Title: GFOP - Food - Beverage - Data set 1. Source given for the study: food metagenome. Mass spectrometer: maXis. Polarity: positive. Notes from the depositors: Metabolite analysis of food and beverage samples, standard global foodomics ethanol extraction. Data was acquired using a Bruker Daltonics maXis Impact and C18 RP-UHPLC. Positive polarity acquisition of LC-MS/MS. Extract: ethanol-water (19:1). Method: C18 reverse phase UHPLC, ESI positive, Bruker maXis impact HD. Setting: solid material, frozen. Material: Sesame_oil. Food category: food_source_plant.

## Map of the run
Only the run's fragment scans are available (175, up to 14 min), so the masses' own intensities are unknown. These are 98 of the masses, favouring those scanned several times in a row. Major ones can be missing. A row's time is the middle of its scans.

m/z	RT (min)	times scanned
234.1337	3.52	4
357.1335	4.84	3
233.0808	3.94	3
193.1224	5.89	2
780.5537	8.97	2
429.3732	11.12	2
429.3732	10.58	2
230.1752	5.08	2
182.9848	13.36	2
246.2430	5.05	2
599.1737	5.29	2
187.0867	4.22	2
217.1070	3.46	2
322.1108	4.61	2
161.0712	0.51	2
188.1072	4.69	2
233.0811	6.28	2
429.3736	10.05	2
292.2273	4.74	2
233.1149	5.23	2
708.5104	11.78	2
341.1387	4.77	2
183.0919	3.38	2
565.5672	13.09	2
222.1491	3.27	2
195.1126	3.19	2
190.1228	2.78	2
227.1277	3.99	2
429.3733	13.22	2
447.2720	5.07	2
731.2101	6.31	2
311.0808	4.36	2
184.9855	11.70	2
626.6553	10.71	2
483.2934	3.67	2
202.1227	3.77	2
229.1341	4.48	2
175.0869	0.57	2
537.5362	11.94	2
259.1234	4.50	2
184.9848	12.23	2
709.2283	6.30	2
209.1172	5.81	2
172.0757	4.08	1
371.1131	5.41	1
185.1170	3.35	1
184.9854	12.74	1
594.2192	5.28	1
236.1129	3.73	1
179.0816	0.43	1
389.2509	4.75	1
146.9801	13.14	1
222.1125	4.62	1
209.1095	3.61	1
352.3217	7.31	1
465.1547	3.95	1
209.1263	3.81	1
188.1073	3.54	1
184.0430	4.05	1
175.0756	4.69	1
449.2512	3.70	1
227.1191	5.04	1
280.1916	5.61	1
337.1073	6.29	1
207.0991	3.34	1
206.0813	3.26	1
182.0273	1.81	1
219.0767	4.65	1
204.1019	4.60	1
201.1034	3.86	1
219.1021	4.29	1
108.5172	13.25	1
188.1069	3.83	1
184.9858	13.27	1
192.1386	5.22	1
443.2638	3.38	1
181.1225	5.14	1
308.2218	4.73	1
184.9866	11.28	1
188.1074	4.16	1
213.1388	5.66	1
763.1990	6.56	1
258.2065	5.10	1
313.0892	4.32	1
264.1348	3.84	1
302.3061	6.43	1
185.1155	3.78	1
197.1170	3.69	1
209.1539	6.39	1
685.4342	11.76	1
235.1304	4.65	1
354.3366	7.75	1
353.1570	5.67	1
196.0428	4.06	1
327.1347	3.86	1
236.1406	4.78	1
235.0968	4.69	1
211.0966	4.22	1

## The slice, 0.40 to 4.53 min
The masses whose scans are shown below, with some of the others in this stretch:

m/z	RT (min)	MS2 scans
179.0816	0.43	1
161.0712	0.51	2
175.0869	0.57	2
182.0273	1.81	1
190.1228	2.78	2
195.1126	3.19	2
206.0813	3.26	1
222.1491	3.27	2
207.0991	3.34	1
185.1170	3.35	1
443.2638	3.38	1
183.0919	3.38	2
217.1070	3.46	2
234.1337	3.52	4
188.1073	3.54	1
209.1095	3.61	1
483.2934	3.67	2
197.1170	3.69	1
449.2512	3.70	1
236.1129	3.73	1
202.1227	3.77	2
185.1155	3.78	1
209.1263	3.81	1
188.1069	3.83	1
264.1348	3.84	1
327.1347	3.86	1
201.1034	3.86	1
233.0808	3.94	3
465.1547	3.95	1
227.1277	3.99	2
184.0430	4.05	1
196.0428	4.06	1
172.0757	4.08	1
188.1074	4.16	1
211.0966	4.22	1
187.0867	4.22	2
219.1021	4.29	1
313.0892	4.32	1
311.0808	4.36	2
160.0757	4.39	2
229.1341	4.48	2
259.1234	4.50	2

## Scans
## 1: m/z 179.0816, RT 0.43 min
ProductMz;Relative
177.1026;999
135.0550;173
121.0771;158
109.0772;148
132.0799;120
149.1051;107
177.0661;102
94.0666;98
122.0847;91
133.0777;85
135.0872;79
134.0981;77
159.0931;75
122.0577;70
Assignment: Tentative composition C9H11N2O2+. Some main peaks are unassigned, so the spectrum may be mixed.

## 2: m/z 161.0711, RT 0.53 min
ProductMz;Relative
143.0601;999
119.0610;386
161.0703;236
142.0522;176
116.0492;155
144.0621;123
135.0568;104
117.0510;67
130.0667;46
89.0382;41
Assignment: Ion C9H9N2O+, likely [M+H]+ of C9H8N2O; structure open. (p = 0.99).
Peaks:
  161.0703 C9H9N2O+ precursor
  143.0601 C9H7N2+ (loss of H2O)
  142.0522 C9H6N2+•
  119.0610 C7H7N2+ (loss of C2H2O)
  116.0492 C8H6N+ (loss of CH3NO)
  89.0382 C7H5+ (loss of C2H4N2O)
Structure candidates for C9H8N2O [M+H]+, most likely first:
  1-(1H-benzimidazol-4-yl)ethanone, CC(=O)c1cccc2[nH]cnc12, p=0.21
  something else, p=0.79

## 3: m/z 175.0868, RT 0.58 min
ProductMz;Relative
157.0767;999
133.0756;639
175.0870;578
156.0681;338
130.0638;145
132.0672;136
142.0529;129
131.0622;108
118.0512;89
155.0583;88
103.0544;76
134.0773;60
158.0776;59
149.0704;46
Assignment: Ion C10H11N2O+, likely [M+H]+ of C10H10N2O; structure open. (p = 0.88).
Peaks:
  175.0870 C10H11N2O+ precursor
  157.0767 C10H9N2+ (loss of H2O)
  156.0681 C10H8N2+•
  149.0704 C8H9N2O+ (loss of C2H2)
  142.0529 C9H6N2+•
  133.0756 C8H9N2+ (loss of C2H2O)
  103.0544 C8H7+ (loss of C2H4N2O)

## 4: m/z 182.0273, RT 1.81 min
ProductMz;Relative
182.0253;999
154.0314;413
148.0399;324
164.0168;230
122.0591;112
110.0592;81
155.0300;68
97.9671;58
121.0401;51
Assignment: Losses from the precursor: H2O to 164.0168, CO to 154.0314, H2S to 148.0399.

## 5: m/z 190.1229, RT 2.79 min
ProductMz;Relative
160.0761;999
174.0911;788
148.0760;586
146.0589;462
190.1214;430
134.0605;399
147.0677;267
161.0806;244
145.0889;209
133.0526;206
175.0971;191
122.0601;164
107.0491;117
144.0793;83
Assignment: Ion C12H16NO+, likely [M+H]+ of C12H15NO; structure open. (p = 0.84).
Peaks:
  190.1214 C12H16NO+ precursor
  174.0911 C11H12NO+ (loss of CH4)
  160.0761 C10H10NO+ (loss of C2H6)
  148.0760 C9H10NO+ (loss of C3H6)
  147.0677 C9H9NO+•
  145.0889 C10H11N+•
  134.0605 C8H8NO+ (loss of C4H8)
  133.0526 C8H7NO+•
  122.0601 C7H8NO+ (loss of C5H8)
  107.0491 C7H7O+ (loss of C5H9N)
Structure candidates for C12H15NO [M+H]+, most likely first:
  2,2,4-trimethyl-1H-quinolin-6-ol, CC1=CC(C)(C)Nc2ccc(O)cc21, p=0.32
  2,2,4-trimethyl-1H-quinolin-7-ol, CC1=CC(C)(C)Nc2cc(O)ccc21, p=0.07
  something else, p=0.61

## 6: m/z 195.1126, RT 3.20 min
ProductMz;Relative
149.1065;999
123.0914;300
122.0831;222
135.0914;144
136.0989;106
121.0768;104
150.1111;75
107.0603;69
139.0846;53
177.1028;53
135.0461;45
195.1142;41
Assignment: Ion C10H15N2O2+, likely [M+H]+ of C10H14N2O2; structure open. (p = 0.96). Class: Diazines.
Peaks:
  195.1142 C10H15N2O2+ precursor
  177.1028 C10H13N2O+ (loss of H2O)
  149.1065 C9H13N2+ (loss of CH2O2)
  136.0989 C8H12N2+•
  135.0914 C8H11N2+ (loss of C2H4O2)
  123.0914 C7H11N2+ (loss of C3H4O2)
  122.0831 C7H10N2+•
  121.0768 C7H9N2+ (loss of C3H6O2)
  107.0603 C6H7N2+ (loss of C4H8O2)
Structure candidates for C10H14N2O2 [M+H]+, most likely first:
  4-(5,6-dimethylpyrazin-2-yl)butanoic acid, Cc1ncc(CCCC(=O)O)nc1C, p=0.10
  Cc1cnc(C)c(CCCC(=O)O)n1 (in silico), p=0.07
  Cc1cnc(CCCC(=O)O)c(C)n1 (in silico), p=0.04
  something else, p=0.79

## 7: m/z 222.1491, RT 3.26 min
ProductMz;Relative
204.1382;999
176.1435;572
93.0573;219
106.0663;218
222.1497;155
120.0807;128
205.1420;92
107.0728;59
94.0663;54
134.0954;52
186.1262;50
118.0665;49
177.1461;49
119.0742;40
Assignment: Tentative composition C13H20NO2+. This spectrum alone may not be enough to confirm it. (p = 0.82).
Peaks:
  222.1497 C13H20NO2+ precursor
  204.1382 C13H18NO+ (loss of H2O)
  176.1435 C12H18N+ (loss of CH2O2)
  120.0807 C8H10N+
  93.0573 C6H7N+•

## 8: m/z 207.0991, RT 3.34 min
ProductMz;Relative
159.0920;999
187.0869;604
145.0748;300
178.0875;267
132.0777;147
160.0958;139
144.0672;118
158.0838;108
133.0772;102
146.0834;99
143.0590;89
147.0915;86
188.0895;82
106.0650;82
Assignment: Ion formula C10H16NaO3+; adduct and structure open. Another ion of the same compound would help confirm this. Some main peaks are unassigned, so the spectrum may be mixed.

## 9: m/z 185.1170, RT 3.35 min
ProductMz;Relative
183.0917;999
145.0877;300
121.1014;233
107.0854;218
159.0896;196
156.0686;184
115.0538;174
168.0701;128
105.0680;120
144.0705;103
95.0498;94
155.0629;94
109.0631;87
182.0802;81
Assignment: Ion formula C10H17O3+; adduct and structure open. This scan alone may not settle the call. Some main peaks are unassigned, so the spectrum may be mixed.

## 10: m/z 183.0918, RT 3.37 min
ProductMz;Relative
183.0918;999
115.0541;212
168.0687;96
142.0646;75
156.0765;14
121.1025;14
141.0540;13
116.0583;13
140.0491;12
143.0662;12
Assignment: Ion formula C12H11N2+; adduct and structure open. This scan alone may not settle the call. (p = 0.98).
Peaks:
  183.0918 C12H11N2+ precursor
  168.0687 C11H8N2+•
  142.0646 C10H8N+ (loss of C2H3N)
  140.0491 C10H6N+ (loss of C2H5N)
  115.0541 C9H7+ (loss of C3H4N2)

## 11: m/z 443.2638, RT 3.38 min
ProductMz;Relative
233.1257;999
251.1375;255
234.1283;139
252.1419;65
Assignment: Ion formula C22H36N4NaO4+; adduct and structure open. (p = 0.97).
Peaks:
  251.1375 C11H20N2NaO3+
  233.1257 C11H18N2NaO2+

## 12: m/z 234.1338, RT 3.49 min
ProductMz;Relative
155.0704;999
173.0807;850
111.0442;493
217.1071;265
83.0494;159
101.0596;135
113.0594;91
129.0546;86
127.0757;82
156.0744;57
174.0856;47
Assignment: Ion formula C10H20NO5+; adduct and structure open. (p = 1.00).
Peaks:
  217.1071 C10H17O5+ (loss of NH3)
  173.0807 C8H13O4+ (loss of C2H7NO)
  155.0704 C8H11O3+
  129.0546 C6H9O3+
  127.0757 C7H11O2+
  113.0594 C6H9O2+
  111.0442 C6H7O2+
  101.0596 C5H9O2+
  83.0494 C5H7O+

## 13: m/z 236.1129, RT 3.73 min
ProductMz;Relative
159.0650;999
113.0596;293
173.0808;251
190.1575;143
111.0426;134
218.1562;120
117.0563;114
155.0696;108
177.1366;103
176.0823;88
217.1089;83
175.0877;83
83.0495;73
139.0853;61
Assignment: Tentative composition C9H18NO6+. (p = 0.90).
Peaks:
  173.0808 C8H13O4+ (loss of CH5NO2)
  159.0650 C7H11O4+ (loss of C2H7NO2)
  155.0696 C8H11O3+
  117.0563 C8H7N+•
  113.0596 C6H9O2+
  83.0495 C5H7O+
Structure candidates for C9H14O6 [M+NH4]+, most likely first:
  triacetin, CC(=O)OCC(COC(C)=O)OC(C)=O, p=0.23
  something else, p=0.77

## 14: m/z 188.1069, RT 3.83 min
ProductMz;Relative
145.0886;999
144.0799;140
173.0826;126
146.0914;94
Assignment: Tentative composition C12H14NO+. This spectrum alone may not be enough to confirm it. (p = 0.84).
Peaks:
  173.0826 C11H11NO+•
  145.0886 C10H11N+•
  144.0799 C10H10N+ (loss of C2H4O)

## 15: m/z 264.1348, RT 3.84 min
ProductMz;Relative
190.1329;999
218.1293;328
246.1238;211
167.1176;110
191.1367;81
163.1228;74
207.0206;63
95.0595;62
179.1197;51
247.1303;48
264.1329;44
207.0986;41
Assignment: Tentative composition C13H18N3O3+. May be an in-source fragment.

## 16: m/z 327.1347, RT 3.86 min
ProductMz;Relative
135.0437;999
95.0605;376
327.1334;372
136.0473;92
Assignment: Low-mass fragments fit 95.0605 C5H7N2+. Ranked ion formulas (unconfirmed): C18H19N2O4+ 0.42.

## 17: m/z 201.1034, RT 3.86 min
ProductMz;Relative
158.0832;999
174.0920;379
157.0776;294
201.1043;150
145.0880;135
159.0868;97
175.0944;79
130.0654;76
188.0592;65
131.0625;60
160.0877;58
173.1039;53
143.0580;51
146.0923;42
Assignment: Losses from the precursor: HCN to 174.0920. Low-mass fragments fit 130.0654 C9H8N+.

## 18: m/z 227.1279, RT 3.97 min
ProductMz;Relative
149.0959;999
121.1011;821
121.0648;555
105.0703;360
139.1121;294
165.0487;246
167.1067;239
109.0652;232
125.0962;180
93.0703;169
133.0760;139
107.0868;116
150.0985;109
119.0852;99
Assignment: Ion C12H19O4+, likely [M+H]+ of C12H18O4; structure open. (p = 0.98).
Peaks:
  167.1067 C10H15O2+ (loss of C2H4O2)
  149.0959 C10H13O+ (loss of C2H6O3)
  139.1121 C9H15O+ (loss of C3H4O3)
  125.0962 C8H13O+
  121.1011 C9H13+
  121.0648 C8H9O+
  119.0852 C9H11+
  109.0652 C7H9O+
  105.0703 C8H9+
  93.0703 C7H9+

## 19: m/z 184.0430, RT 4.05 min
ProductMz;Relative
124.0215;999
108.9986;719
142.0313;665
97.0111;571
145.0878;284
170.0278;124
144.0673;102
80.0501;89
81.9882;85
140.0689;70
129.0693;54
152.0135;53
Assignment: Ion C8H10NO2S+, likely [M+H]+ of C8H9NO2S; structure open. (p = 0.94).
Peaks:
  170.0278 C7H8NO2S+ (loss of CH2)
  142.0313 C6H8NOS+ (loss of C2H2O)
  124.0215 C6H6NS+ (loss of C2H4O2)
  108.9986 C5H3NS+•
  97.0111 C5H5S+ (loss of C3H5NO2)
  80.0501 C5H6N+
Structure candidates for C8H9NO2S [M+H]+, most likely first:
  methyl 5-methylsulfanylpyridine-2-carboxylate, COC(=O)c1ccc(SC)cn1, p=0.13
  something else, p=0.87

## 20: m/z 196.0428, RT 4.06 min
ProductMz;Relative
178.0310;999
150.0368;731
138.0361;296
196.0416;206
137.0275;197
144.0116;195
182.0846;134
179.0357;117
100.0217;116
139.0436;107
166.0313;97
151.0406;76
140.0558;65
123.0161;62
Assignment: Losses from the precursor: H2O to 178.0310, CH2O2 to 150.0368.

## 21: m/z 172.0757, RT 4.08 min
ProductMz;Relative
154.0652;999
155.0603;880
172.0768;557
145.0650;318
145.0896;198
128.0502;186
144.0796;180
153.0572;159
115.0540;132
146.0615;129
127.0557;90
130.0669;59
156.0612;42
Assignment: Ion C11H10NO+, likely [M+H]+ of C11H9NO; structure open. (p = 0.98).
Peaks:
  172.0768 C11H10NO+ precursor
  154.0652 C11H8N+ (loss of H2O)
  153.0572 C11H7N+•
  145.0650 C10H9O+ (loss of HCN)
  128.0502 C9H6N+ (loss of C2H4O)
  115.0540 C9H7+ (loss of C2H3NO)
Structure candidates for C11H9NO [M+H]+, most likely first:
  6-phenyl-1H-pyridin-2-one, O=c1cccc(-c2ccccc2)[nH]1, p=0.08
  5-phenyl-1H-pyridin-2-one, O=c1ccc(-c2ccccc2)c[nH]1, p=0.05
  something else, p=0.87

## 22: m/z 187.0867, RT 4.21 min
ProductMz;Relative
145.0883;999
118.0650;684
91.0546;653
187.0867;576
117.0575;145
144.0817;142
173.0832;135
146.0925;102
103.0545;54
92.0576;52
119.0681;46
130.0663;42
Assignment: Ion formula C11H11N2O+; adduct and structure open. This scan alone may not settle the call. (p = 0.96).
Peaks:
  187.0867 C11H11N2O+ precursor
  145.0883 C10H11N+•
  144.0817 C10H10N+ (loss of HNCO)
  118.0650 C8H8N+ (loss of C3H3NO)
  117.0575 C8H7N+•
  103.0545 C8H7+ (loss of C3H4N2O)
  91.0546 C7H7+ (loss of C4H4N2O)

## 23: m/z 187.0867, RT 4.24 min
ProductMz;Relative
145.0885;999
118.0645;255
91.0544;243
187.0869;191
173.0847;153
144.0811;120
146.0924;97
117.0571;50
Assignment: Ion formula C11H11N2O+; adduct and structure open. (p = 0.98).
Peaks:
  187.0869 C11H11N2O+ precursor
  145.0885 C10H11N+•
  144.0811 C10H10N+ (loss of HNCO)
  118.0645 C8H8N+ (loss of C3H3NO)
  91.0544 C7H7+ (loss of C4H4N2O)

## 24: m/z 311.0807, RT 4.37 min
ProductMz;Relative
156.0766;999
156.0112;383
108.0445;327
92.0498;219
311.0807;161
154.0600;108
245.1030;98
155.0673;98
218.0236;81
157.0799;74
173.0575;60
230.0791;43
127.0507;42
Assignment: Sulfadimethoxine, C12H14N4O4S, [M+H]+, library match (level 2). SMILES COc1cc(NS(=O)(=O)c2ccc(N)cc2)nc(OC)n1 Ambiguous: Sulfadoxine (COc1ncnc(NS(=O)(=O)c2ccc(N)cc2)c1OC) fits too. (Benzenoids / Benzene and substituted derivatives).
Peaks:
  311.0807 C12H15N4O4S+ precursor
  245.1030 C12H13N4O2+ (loss of H2O2S)
  218.0236 C6H8N3O4S+ (loss of C6H7N)
  156.0766 C6H10N3O2+
  156.0112 C6H6NO2S+
  127.0507 C5H7N2O2+
  108.0445 C6H6NO+
  92.0498 C6H6N+

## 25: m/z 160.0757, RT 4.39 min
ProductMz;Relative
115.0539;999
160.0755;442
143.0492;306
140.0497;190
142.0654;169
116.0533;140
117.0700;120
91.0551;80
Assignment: Ion C10H10NO+, likely [M+H]+ of C10H9NO; structure open. (p = 0.96).
Peaks:
  160.0755 C10H10NO+ precursor
  143.0492 C10H7O+ (loss of NH3)
  142.0654 C10H8N+ (loss of H2O)
  117.0700 C9H9+ (loss of HNCO)
  115.0539 C9H7+ (loss of CH3NO)
  91.0551 C7H7+ (loss of C3H3NO)

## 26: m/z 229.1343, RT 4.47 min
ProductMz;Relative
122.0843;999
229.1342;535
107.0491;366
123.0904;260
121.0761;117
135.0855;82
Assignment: Tentative composition C14H17N2O+. This spectrum alone may not be enough to confirm it. (p = 0.79).
Peaks:
  229.1342 C14H17N2O+ precursor
  122.0843 C7H10N2+•
  121.0761 C7H9N2+
  107.0491 C7H7O+

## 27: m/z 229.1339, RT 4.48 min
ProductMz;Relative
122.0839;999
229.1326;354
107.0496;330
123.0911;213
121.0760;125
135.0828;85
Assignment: Ion C14H17N2O+, likely [M+H]+ of C14H16N2O; structure open. (p = 0.97).
Peaks:
  229.1326 C14H17N2O+ precursor
  123.0911 C7H11N2+
  122.0839 C7H10N2+•
  121.0760 C7H9N2+
  107.0496 C7H7O+

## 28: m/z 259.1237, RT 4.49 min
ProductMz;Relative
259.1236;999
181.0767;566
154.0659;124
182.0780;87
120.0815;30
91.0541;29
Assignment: Losses from the precursor: C6H6 to 181.0767. Low-mass fragments fit 91.0541 C7H7+.

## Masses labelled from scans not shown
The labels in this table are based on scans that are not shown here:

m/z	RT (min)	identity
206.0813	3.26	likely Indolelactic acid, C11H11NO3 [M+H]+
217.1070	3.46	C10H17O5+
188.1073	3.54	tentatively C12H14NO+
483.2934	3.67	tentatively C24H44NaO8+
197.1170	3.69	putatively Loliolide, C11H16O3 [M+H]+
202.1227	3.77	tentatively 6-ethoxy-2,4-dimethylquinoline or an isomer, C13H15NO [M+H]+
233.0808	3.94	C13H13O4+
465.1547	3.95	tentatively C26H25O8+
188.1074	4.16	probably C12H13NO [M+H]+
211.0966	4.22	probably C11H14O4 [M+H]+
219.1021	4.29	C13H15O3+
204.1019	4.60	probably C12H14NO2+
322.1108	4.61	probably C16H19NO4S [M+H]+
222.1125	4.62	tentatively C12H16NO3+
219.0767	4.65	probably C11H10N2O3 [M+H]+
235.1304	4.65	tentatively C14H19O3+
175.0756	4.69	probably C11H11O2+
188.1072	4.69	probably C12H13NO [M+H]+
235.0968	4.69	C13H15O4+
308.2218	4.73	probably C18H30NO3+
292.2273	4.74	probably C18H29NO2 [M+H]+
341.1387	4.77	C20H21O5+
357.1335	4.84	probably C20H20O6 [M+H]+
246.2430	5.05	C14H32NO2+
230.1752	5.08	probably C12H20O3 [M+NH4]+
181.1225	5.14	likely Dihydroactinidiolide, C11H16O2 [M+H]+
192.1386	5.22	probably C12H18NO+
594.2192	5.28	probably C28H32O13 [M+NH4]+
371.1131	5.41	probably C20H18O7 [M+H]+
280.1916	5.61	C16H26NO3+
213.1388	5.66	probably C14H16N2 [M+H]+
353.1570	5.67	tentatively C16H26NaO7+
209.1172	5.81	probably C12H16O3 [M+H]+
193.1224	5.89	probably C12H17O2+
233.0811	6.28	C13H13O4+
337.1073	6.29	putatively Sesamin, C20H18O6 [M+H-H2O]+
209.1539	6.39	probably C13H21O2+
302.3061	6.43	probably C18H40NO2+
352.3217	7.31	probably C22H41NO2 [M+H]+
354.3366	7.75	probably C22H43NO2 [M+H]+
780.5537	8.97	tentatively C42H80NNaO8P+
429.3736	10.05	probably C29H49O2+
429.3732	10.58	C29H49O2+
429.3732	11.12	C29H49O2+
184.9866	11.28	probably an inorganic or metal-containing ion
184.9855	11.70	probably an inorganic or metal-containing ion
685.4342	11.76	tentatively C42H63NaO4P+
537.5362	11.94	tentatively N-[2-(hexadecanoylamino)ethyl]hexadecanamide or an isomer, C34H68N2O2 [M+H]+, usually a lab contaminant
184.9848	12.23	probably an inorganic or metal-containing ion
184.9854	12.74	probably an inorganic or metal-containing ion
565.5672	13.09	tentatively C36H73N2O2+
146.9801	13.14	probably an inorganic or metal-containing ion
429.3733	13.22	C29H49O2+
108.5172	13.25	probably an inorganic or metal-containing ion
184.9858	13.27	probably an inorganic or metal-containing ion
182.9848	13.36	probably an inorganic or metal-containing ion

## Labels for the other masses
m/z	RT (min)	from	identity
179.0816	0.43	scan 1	tentatively C9H11N2O2+ (the spectrum may be mixed)
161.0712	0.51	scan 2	probably C9H8N2O [M+H]+
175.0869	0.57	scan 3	probably C10H10N2O [M+H]+
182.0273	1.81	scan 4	not assigned
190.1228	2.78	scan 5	probably C12H15NO [M+H]+
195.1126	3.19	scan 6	probably C10H14N2O2 [M+H]+
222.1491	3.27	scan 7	tentatively C13H20NO2+
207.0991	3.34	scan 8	probably C10H16NaO3+ (the spectrum may be mixed)
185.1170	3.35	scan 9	probably C10H17O3+ (the spectrum may be mixed)
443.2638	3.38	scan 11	C22H36N4NaO4+
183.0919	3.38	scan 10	probably C12H11N2+
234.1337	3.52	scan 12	C10H20NO5+
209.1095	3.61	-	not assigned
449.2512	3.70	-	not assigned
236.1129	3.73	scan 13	tentatively C9H18NO6+
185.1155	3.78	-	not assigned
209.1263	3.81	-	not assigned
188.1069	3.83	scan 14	tentatively C12H14NO+
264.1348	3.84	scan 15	tentatively C13H18N3O3+
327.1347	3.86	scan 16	not assigned
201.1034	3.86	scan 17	not assigned
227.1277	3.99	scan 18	probably C12H18O4 [M+H]+
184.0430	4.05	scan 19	probably C8H9NO2S [M+H]+
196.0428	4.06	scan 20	not assigned
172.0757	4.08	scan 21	probably C11H9NO [M+H]+
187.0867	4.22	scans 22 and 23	probably C11H11N2O+
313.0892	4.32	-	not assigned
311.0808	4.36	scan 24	putatively Sulfadimethoxine or an isomer, C12H14N4O4S [M+H]+, often an added standard
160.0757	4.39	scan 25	probably C10H9NO [M+H]+
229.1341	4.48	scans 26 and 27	probably C14H16N2O [M+H]+
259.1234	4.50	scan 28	not assigned
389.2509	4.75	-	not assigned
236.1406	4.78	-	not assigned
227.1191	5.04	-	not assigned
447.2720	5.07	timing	probably [2M+Na]+ of the molecule that gives 230.1752 (C12H20O3)
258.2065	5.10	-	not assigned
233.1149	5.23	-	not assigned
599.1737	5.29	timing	probably [M+Na]+ of the molecule that gives 594.2192 (C28H32O13)
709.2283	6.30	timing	probably [2M+H]+ of the molecule that gives 337.1073 (putatively Sesamin)
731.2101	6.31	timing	probably [2M+Na]+ of the molecule that gives 337.1073 (putatively Sesamin)
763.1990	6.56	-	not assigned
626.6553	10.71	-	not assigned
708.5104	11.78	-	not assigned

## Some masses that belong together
- At 5.08 min, 2 masses probably come from one molecule, C12H20O3: 230.1752 [M+NH4]+ and 447.2720 [2M+Na]+.
- At 5.28 min, 2 masses probably come from one molecule, C28H32O13: 594.2192 [M+NH4]+ and 599.1737 [M+Na]+.
- At 6.29 min, 3 masses probably come from one molecule, putatively Sesamin (C20H18O6): 337.1073 [M+H-H2O]+, 709.2283 [2M+H]+ and 731.2101 [2M+Na]+.